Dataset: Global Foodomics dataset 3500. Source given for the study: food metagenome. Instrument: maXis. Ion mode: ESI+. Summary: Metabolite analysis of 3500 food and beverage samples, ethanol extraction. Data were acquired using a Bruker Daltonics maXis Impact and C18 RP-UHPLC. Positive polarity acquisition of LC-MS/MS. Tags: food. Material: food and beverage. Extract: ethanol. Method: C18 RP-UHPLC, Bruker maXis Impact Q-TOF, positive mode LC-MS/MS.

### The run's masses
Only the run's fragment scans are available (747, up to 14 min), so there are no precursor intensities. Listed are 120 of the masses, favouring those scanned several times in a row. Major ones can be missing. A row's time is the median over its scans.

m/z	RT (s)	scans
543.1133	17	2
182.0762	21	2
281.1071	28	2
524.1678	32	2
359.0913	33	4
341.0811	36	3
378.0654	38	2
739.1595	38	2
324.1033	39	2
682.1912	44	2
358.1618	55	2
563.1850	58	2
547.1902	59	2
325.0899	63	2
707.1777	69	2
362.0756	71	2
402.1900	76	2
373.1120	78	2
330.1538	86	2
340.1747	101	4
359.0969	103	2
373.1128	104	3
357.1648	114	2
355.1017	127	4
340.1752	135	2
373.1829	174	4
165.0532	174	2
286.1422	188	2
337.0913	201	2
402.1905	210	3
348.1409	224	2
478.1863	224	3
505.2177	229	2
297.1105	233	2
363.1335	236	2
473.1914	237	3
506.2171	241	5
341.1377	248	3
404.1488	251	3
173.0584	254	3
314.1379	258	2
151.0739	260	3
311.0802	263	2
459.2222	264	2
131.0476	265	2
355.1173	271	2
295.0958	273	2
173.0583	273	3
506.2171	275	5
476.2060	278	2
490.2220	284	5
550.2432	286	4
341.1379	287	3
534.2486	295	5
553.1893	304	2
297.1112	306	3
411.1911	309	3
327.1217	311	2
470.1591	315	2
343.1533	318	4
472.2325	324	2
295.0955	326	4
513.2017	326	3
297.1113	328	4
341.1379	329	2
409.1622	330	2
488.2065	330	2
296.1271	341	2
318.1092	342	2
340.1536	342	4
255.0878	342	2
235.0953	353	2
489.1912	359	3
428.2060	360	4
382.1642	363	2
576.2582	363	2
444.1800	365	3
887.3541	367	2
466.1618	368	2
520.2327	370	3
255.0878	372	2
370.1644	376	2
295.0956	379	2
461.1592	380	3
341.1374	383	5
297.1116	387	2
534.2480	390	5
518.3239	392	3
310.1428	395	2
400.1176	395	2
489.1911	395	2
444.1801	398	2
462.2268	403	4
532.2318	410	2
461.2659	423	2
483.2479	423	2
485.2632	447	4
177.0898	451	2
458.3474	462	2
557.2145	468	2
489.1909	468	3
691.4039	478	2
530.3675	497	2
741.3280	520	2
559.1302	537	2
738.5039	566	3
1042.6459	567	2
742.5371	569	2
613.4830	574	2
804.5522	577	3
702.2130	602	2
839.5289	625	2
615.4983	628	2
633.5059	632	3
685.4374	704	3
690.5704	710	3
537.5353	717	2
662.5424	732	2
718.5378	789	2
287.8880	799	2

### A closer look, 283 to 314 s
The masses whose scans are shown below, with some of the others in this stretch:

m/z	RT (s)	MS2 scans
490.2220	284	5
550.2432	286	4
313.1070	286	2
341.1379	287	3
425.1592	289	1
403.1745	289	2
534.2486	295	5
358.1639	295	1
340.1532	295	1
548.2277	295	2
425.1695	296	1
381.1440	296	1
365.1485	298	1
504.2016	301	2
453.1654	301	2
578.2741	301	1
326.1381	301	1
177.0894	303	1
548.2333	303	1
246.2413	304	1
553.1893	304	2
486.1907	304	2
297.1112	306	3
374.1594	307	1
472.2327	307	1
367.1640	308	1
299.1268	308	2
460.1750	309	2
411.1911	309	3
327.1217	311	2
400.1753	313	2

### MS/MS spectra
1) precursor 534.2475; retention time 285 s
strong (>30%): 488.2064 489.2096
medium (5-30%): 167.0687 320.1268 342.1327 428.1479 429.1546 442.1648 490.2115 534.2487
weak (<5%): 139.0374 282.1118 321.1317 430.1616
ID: Likely formula C31H35NO7 ([M+H]+, ion C31H36NO7+).
Peaks: 167.0687 C9H11O3+; 320.1268 C20H18NO3+; 342.1327 C19H20NO5+; 488.2064 C29H30NO6+ (C2H6O lost); 534.2487 precursor

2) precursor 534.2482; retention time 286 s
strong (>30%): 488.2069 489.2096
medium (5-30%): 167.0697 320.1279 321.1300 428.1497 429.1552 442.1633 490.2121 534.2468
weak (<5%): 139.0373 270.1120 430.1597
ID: Likely formula C31H35NO7 ([M+H]+, ion C31H36NO7+).
Peaks: 139.0373 C7H7O3+; 167.0697 C9H11O3+; 320.1279 C20H18NO3+; 488.2069 C29H30NO6+ (C2H6O lost); 534.2468 precursor

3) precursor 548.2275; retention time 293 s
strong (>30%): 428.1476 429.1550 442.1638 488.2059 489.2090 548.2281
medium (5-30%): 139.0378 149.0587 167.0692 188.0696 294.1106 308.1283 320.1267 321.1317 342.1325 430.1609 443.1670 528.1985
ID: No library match. Candidate ion formulas, none certain: C31H34NO8+ 0.11. Precursor loses C2H4O2 to 488.2059.

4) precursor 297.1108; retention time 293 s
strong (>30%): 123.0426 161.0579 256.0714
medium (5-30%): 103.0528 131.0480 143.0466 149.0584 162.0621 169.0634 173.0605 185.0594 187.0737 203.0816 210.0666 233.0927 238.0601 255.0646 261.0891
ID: Likely formula C18H16O4 ([M+H]+, ion C18H17O4+).
Peaks: 103.0528 C8H7+; 143.0466 C10H7O+; 149.0584 C9H9O2+; 161.0579 C10H9O2+; 169.0634 C12H9O+; 185.0594 C12H9O2+; 187.0737 C12H11O2+; 203.0816 C16H11+ (C2H6O4 lost); 233.0927 C17H13O+ (CH2O2 + H2O lost); 255.0646 C15H11O4+ (C3H6 lost); 261.0891 C18H13O2+ (2 H2O lost)

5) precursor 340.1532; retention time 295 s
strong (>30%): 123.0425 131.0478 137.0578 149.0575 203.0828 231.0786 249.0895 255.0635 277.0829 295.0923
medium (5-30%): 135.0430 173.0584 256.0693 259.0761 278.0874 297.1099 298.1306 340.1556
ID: Likely formula C20H21NO4 ([M+H]+, ion C20H22NO4+).
Peaks: 135.0430 C8H7O2+; 137.0578 C8H9O2+; 149.0575 C9H9O2+; 173.0584 C11H9O2+; 203.0828 C16H11+; 231.0786 C17H11O+; 249.0895 C17H13O2+ (C3H9NO2 lost); 255.0635 C15H11O4+ (C5H11N lost); 277.0829 C18H13O3+; 295.0923 C18H15O4+ (C2H7N lost); 297.1099 C18H17O4+ (C2H5N lost)

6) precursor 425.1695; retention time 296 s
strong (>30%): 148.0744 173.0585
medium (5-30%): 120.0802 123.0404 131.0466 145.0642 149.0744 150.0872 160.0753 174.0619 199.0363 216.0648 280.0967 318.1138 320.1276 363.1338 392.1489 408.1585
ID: Tentative composition C23H25N2O6+.
Peaks: 120.0802 C8H10N+; 145.0642 C10H9O+; 148.0744 C9H10NO+; 160.0753 C10H10NO+; 173.0585 C11H9O2+; 199.0363 C12H7O3+; 216.0648 C12H10NO3+; 320.1276 C20H18NO3+; 363.1338 C21H19N2O4+ (C2H6O2 lost)

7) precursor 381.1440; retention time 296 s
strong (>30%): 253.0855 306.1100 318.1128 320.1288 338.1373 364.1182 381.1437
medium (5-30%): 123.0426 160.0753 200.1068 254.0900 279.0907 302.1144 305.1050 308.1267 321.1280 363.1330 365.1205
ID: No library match. No formula scored well. Precursor loses NH3 to 364.1182, H2O to 363.1330, HNCO to 338.1373, C2H5NO2 to 306.1100.

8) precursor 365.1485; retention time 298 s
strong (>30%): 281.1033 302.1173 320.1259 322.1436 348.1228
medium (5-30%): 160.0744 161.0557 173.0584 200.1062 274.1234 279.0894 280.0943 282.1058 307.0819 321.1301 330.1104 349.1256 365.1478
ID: Tentative composition C21H21N2O4+.
Peaks: 160.0744 C10H10NO+; 161.0557 C5H9N2O4+; 173.0584 C11H9O2+; 200.1062 C13H14NO+; 279.0894 C20H11N2+; 280.0943 C17H14NO3+ (C4H7NO lost); 281.1033 C20H13N2+; 302.1173 C20H16NO2+ (CH5NO2 lost); 320.1259 C20H18NO3+ (CH3NO lost); 322.1436 C20H20NO3+ (HNCO lost); 330.1104 C21H16NO3+ (H2O + NH3 lost); 348.1228 C21H18NO4+ (NH3 lost); 365.1478 precursor

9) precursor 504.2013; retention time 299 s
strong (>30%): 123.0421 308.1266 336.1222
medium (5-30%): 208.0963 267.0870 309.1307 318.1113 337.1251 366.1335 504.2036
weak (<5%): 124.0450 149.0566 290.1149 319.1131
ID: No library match. Candidate ion formulas, none certain: C29H30NO7+ 0.10.

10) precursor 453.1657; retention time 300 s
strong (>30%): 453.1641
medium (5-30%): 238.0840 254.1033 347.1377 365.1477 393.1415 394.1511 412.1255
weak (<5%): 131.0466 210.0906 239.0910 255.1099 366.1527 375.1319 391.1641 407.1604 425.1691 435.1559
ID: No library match. Candidate ion formulas, none certain: C24H25N2O7+ 0.43; C21H29N2O7S+ 0.21. Precursor loses H2O to 435.1559, CO to 425.1691, CH2O2 to 407.1604, C2H4O2 to 393.1415.

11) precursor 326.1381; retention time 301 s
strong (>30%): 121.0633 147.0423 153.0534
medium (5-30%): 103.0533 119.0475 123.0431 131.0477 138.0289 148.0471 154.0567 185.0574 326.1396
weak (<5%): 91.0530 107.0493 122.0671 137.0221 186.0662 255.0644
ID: Tentative composition C19H20NO4+. This scan alone may not settle the call.
Peaks: 91.0530 C7H7+; 103.0533 C8H7+; 107.0493 C7H7O+; 119.0475 C8H7O+; 121.0633 C8H9O+; 137.0221 C7H5O3+; 147.0423 C9H7O2+; 153.0534 C8H9O3+; 185.0574 C12H9O2+

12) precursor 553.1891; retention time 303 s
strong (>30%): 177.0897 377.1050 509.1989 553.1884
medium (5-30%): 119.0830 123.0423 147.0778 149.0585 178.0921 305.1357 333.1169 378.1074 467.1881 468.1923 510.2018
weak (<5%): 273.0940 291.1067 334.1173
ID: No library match. No formula scored well. Precursor loses CO2 to 509.1989, C3H2O3 to 467.1881.

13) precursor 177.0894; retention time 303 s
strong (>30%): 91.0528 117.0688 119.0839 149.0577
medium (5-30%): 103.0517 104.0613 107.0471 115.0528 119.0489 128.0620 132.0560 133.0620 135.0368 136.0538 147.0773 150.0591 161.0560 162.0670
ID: Ion formula C11H13O2+; adduct and structure open.
Peaks: 91.0528 C7H7+ (C4H6O2 lost); 103.0517 C8H7+ (C3H6O2 lost); 107.0471 C7H7O+ (C4H6O lost); 115.0528 C9H7+ (C2H6O2 lost); 117.0688 C9H9+ (C2H4O2 lost); 119.0489 C8H7O+ (C3H6O lost); 119.0839 C9H11+ (C2H2O2 lost); 133.0620 C9H9O+ (C2H4O lost); 147.0773 C10H11O+ (CH2O lost); 149.0577 C9H9O2+ (C2H4 lost); 161.0560 C10H9O2+ (CH4 lost)

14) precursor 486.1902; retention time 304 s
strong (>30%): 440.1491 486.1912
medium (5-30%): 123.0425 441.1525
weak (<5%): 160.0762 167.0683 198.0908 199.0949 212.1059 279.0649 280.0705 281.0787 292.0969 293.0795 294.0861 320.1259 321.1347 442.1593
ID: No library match. Candidate ion formulas, none certain: C29H28NO6+ 0.21. Precursor loses C2H6O to 440.1491.

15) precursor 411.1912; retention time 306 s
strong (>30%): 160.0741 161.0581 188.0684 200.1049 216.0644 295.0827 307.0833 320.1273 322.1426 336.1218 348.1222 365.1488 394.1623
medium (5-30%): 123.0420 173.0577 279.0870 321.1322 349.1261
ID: Likely formula C23H26N2O5 ([M+H]+, ion C23H27N2O5+).
Peaks: 160.0741 C10H10NO+; 161.0581 C10H9O2+; 173.0577 C11H9O2+; 188.0684 C11H10NO2+; 200.1049 C13H14NO+; 216.0644 C12H10NO3+; 279.0870 C20H11N2+; 295.0827 C20H11N2O+; 348.1222 C21H18NO4+; 365.1488 C21H21N2O4+ (C2H6O lost); 394.1623 C23H24NO5+ (NH3 lost)

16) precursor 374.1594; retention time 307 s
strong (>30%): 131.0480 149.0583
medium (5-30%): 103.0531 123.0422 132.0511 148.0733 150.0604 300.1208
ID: Tentative composition C20H24NO6+.
Peaks: 103.0531 C8H7+; 149.0583 C9H9O2+; 300.1208 C17H18NO4+ (C3H6O2 lost)

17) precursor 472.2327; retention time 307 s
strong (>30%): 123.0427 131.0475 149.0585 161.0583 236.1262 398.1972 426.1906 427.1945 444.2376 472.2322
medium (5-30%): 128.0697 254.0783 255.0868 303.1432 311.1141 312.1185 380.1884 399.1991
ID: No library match. Candidate ion formulas, none certain: C23H38NO7S+ 0.19. Precursor loses CO to 444.2376, C2H6O to 426.1906.

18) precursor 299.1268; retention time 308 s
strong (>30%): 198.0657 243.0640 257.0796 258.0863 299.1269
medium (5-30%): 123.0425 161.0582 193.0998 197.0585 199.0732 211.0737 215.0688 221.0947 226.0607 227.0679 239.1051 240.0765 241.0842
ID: Ion formula C18H19O4+; adduct and structure open.
Peaks: 161.0582 C10H9O2+; 193.0998 C15H13+; 197.0585 C13H9O2+; 199.0732 C13H11O2+; 211.0737 C14H11O2+ (C4H8O2 lost); 215.0688 C13H11O3+ (C5H8O lost); 221.0947 C16H13O+ (C2H6O3 lost); 227.0679 C14H11O3+ (C4H8O lost); 239.1051 C16H15O2+ (C2H4O2 lost); 241.0842 C15H13O3+ (C3H6O lost); 243.0640 C14H11O4+ (C4H8 lost); 257.0796 C15H13O4+ (C3H6 lost); 299.1269 precursor

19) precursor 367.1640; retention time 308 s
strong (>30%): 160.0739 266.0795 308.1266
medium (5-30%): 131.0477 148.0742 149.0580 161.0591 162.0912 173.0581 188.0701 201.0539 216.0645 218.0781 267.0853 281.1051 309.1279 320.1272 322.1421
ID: Likely formula C21H22N2O4 ([M+H]+, ion C21H23N2O4+).
Peaks: 148.0742 C9H10NO+; 149.0580 C9H9O2+; 160.0739 C10H10NO+; 161.0591 C10H9O2+; 162.0912 C10H12NO+; 173.0581 C11H9O2+; 188.0701 C11H10NO2+; 201.0539 C12H9O3+; 216.0645 C12H10NO3+; 218.0781 C12H12NO3+; 266.0795 C16H12NO3+; 281.1051 C20H13N2+; 308.1266 C19H18NO3+ (C2H5NO lost); 320.1272 C20H18NO3+ (CH5NO lost); 322.1421 C20H20NO3+ (CH3NO lost)

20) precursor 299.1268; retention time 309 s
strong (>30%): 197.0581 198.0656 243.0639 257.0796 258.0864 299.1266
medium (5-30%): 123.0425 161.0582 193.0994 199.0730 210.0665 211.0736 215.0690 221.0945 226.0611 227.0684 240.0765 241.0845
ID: Ion formula C18H19O4+; adduct and structure open.
Peaks: 161.0582 C10H9O2+; 193.0994 C15H13+; 197.0581 C13H9O2+; 199.0730 C13H11O2+; 211.0736 C14H11O2+ (C4H8O2 lost); 215.0690 C13H11O3+ (C5H8O lost); 221.0945 C16H13O+ (C2H6O3 lost); 227.0684 C14H11O3+ (C4H8O lost); 241.0845 C15H13O3+ (C3H6O lost); 243.0639 C14H11O4+ (C4H8 lost); 257.0796 C15H13O4+ (C3H6 lost); 299.1266 precursor

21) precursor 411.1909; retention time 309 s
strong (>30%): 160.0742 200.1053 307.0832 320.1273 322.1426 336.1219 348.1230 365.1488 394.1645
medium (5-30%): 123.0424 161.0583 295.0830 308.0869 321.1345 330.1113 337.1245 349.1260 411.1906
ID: Likely formula C23H26N2O5 ([M+H]+, ion C23H27N2O5+).
Peaks: 160.0742 C10H10NO+; 161.0583 C10H9O2+; 200.1053 C13H14NO+; 295.0830 C20H11N2O+; 321.1345 C23H17N2+; 330.1113 C21H16NO3+; 348.1230 C21H18NO4+; 365.1488 C21H21N2O4+ (C2H6O lost); 394.1645 C23H24NO5+ (NH3 lost); 411.1906 precursor

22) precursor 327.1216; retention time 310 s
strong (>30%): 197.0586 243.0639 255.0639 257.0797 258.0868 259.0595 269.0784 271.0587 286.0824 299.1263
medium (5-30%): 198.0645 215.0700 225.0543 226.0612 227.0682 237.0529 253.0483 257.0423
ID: Likely formula C19H18O5 ([M+H]+, ion C19H19O5+).
Peaks: 197.0586 C13H9O2+; 215.0700 C13H11O3+; 225.0543 C14H9O3+; 227.0682 C14H11O3+; 237.0529 C15H9O3+ (C4H10O2 lost); 243.0639 C14H11O4+ (C5H8O lost); 253.0483 C15H9O4+ (C4H10O lost); 255.0639 C15H11O4+ (C4H8O lost); 257.0423 C14H9O5+ (C5H10 lost); 257.0797 C15H13O4+ (C4H6O lost); 259.0595 C14H11O5+ (C5H8 lost); 269.0784 C16H13O4+ (C3H6O lost); 271.0587 C15H11O5+ (C4H8 lost); 299.1263 C18H19O4+ (CO lost)

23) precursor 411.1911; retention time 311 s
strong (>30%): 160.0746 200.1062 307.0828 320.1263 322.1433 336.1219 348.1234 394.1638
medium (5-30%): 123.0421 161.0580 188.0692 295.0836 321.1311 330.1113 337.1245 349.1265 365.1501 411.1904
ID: Likely formula C23H26N2O5 ([M+H]+, ion C23H27N2O5+).
Peaks: 160.0746 C10H10NO+; 161.0580 C10H9O2+; 188.0692 C11H10NO2+; 200.1062 C13H14NO+; 295.0836 C20H11N2O+; 320.1263 C20H18NO3+ (C3H9NO2 lost); 330.1113 C21H16NO3+; 348.1234 C21H18NO4+; 394.1638 C23H24NO5+ (NH3 lost); 411.1904 precursor

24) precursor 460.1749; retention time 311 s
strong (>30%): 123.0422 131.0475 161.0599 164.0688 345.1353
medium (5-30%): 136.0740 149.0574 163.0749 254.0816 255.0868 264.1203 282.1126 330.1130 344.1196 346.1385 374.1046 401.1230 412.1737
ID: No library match. Candidate ion formulas, none certain: C24H30NO6S+ 0.08.

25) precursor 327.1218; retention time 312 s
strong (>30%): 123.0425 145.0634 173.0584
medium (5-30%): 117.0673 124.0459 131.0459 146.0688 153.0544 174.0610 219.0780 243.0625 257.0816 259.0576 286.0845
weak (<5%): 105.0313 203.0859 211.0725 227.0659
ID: Likely formula C19H18O5 ([M+H]+, ion C19H19O5+).
Structure candidates for C19H18O5 [M+H]+, most likely first: 0.14 1,7-bis(3,4-dihydroxyphenyl)hepta-1,4-dien-3-one, O=C(C=CCCc1ccc(O)c(O)c1)C=Cc1ccc(O)c(O)c1; 0.86 other
Peaks: 105.0313 C7H5O+; 117.0673 C9H9+; 145.0634 C10H9O+; 153.0544 C8H9O3+; 173.0584 C11H9O2+; 211.0725 C14H11O2+; 219.0780 C16H11O+; 227.0659 C14H11O3+; 243.0625 C14H11O4+ (C5H8O lost); 259.0576 C14H11O5+ (C5H8 lost)

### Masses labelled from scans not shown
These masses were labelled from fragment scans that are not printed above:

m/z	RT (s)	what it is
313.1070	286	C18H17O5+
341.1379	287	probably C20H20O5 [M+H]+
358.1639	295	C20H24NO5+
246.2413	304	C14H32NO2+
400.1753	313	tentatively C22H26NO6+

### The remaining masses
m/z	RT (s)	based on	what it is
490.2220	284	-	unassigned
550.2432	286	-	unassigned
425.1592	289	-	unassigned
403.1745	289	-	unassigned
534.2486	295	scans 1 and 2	probably C31H35NO7 [M+H]+
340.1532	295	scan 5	probably C20H21NO4 [M+H]+
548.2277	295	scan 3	unassigned
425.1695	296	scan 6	tentatively C23H25N2O6+
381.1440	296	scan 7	unassigned
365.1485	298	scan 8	tentatively C21H21N2O4+
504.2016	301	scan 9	unassigned
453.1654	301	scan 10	unassigned
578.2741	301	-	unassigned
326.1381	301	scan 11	tentatively C19H20NO4+
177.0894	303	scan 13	C11H13O2+
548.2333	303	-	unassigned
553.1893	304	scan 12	unassigned
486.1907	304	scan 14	unassigned
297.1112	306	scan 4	probably C18H16O4 [M+H]+
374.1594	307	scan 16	tentatively C20H24NO6+
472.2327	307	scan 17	unassigned
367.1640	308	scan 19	probably C21H22N2O4 [M+H]+
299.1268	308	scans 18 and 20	C18H19O4+
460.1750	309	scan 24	unassigned
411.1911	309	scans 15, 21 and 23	probably C23H26N2O5 [M+H]+
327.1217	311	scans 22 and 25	probably C19H18O5 [M+H]+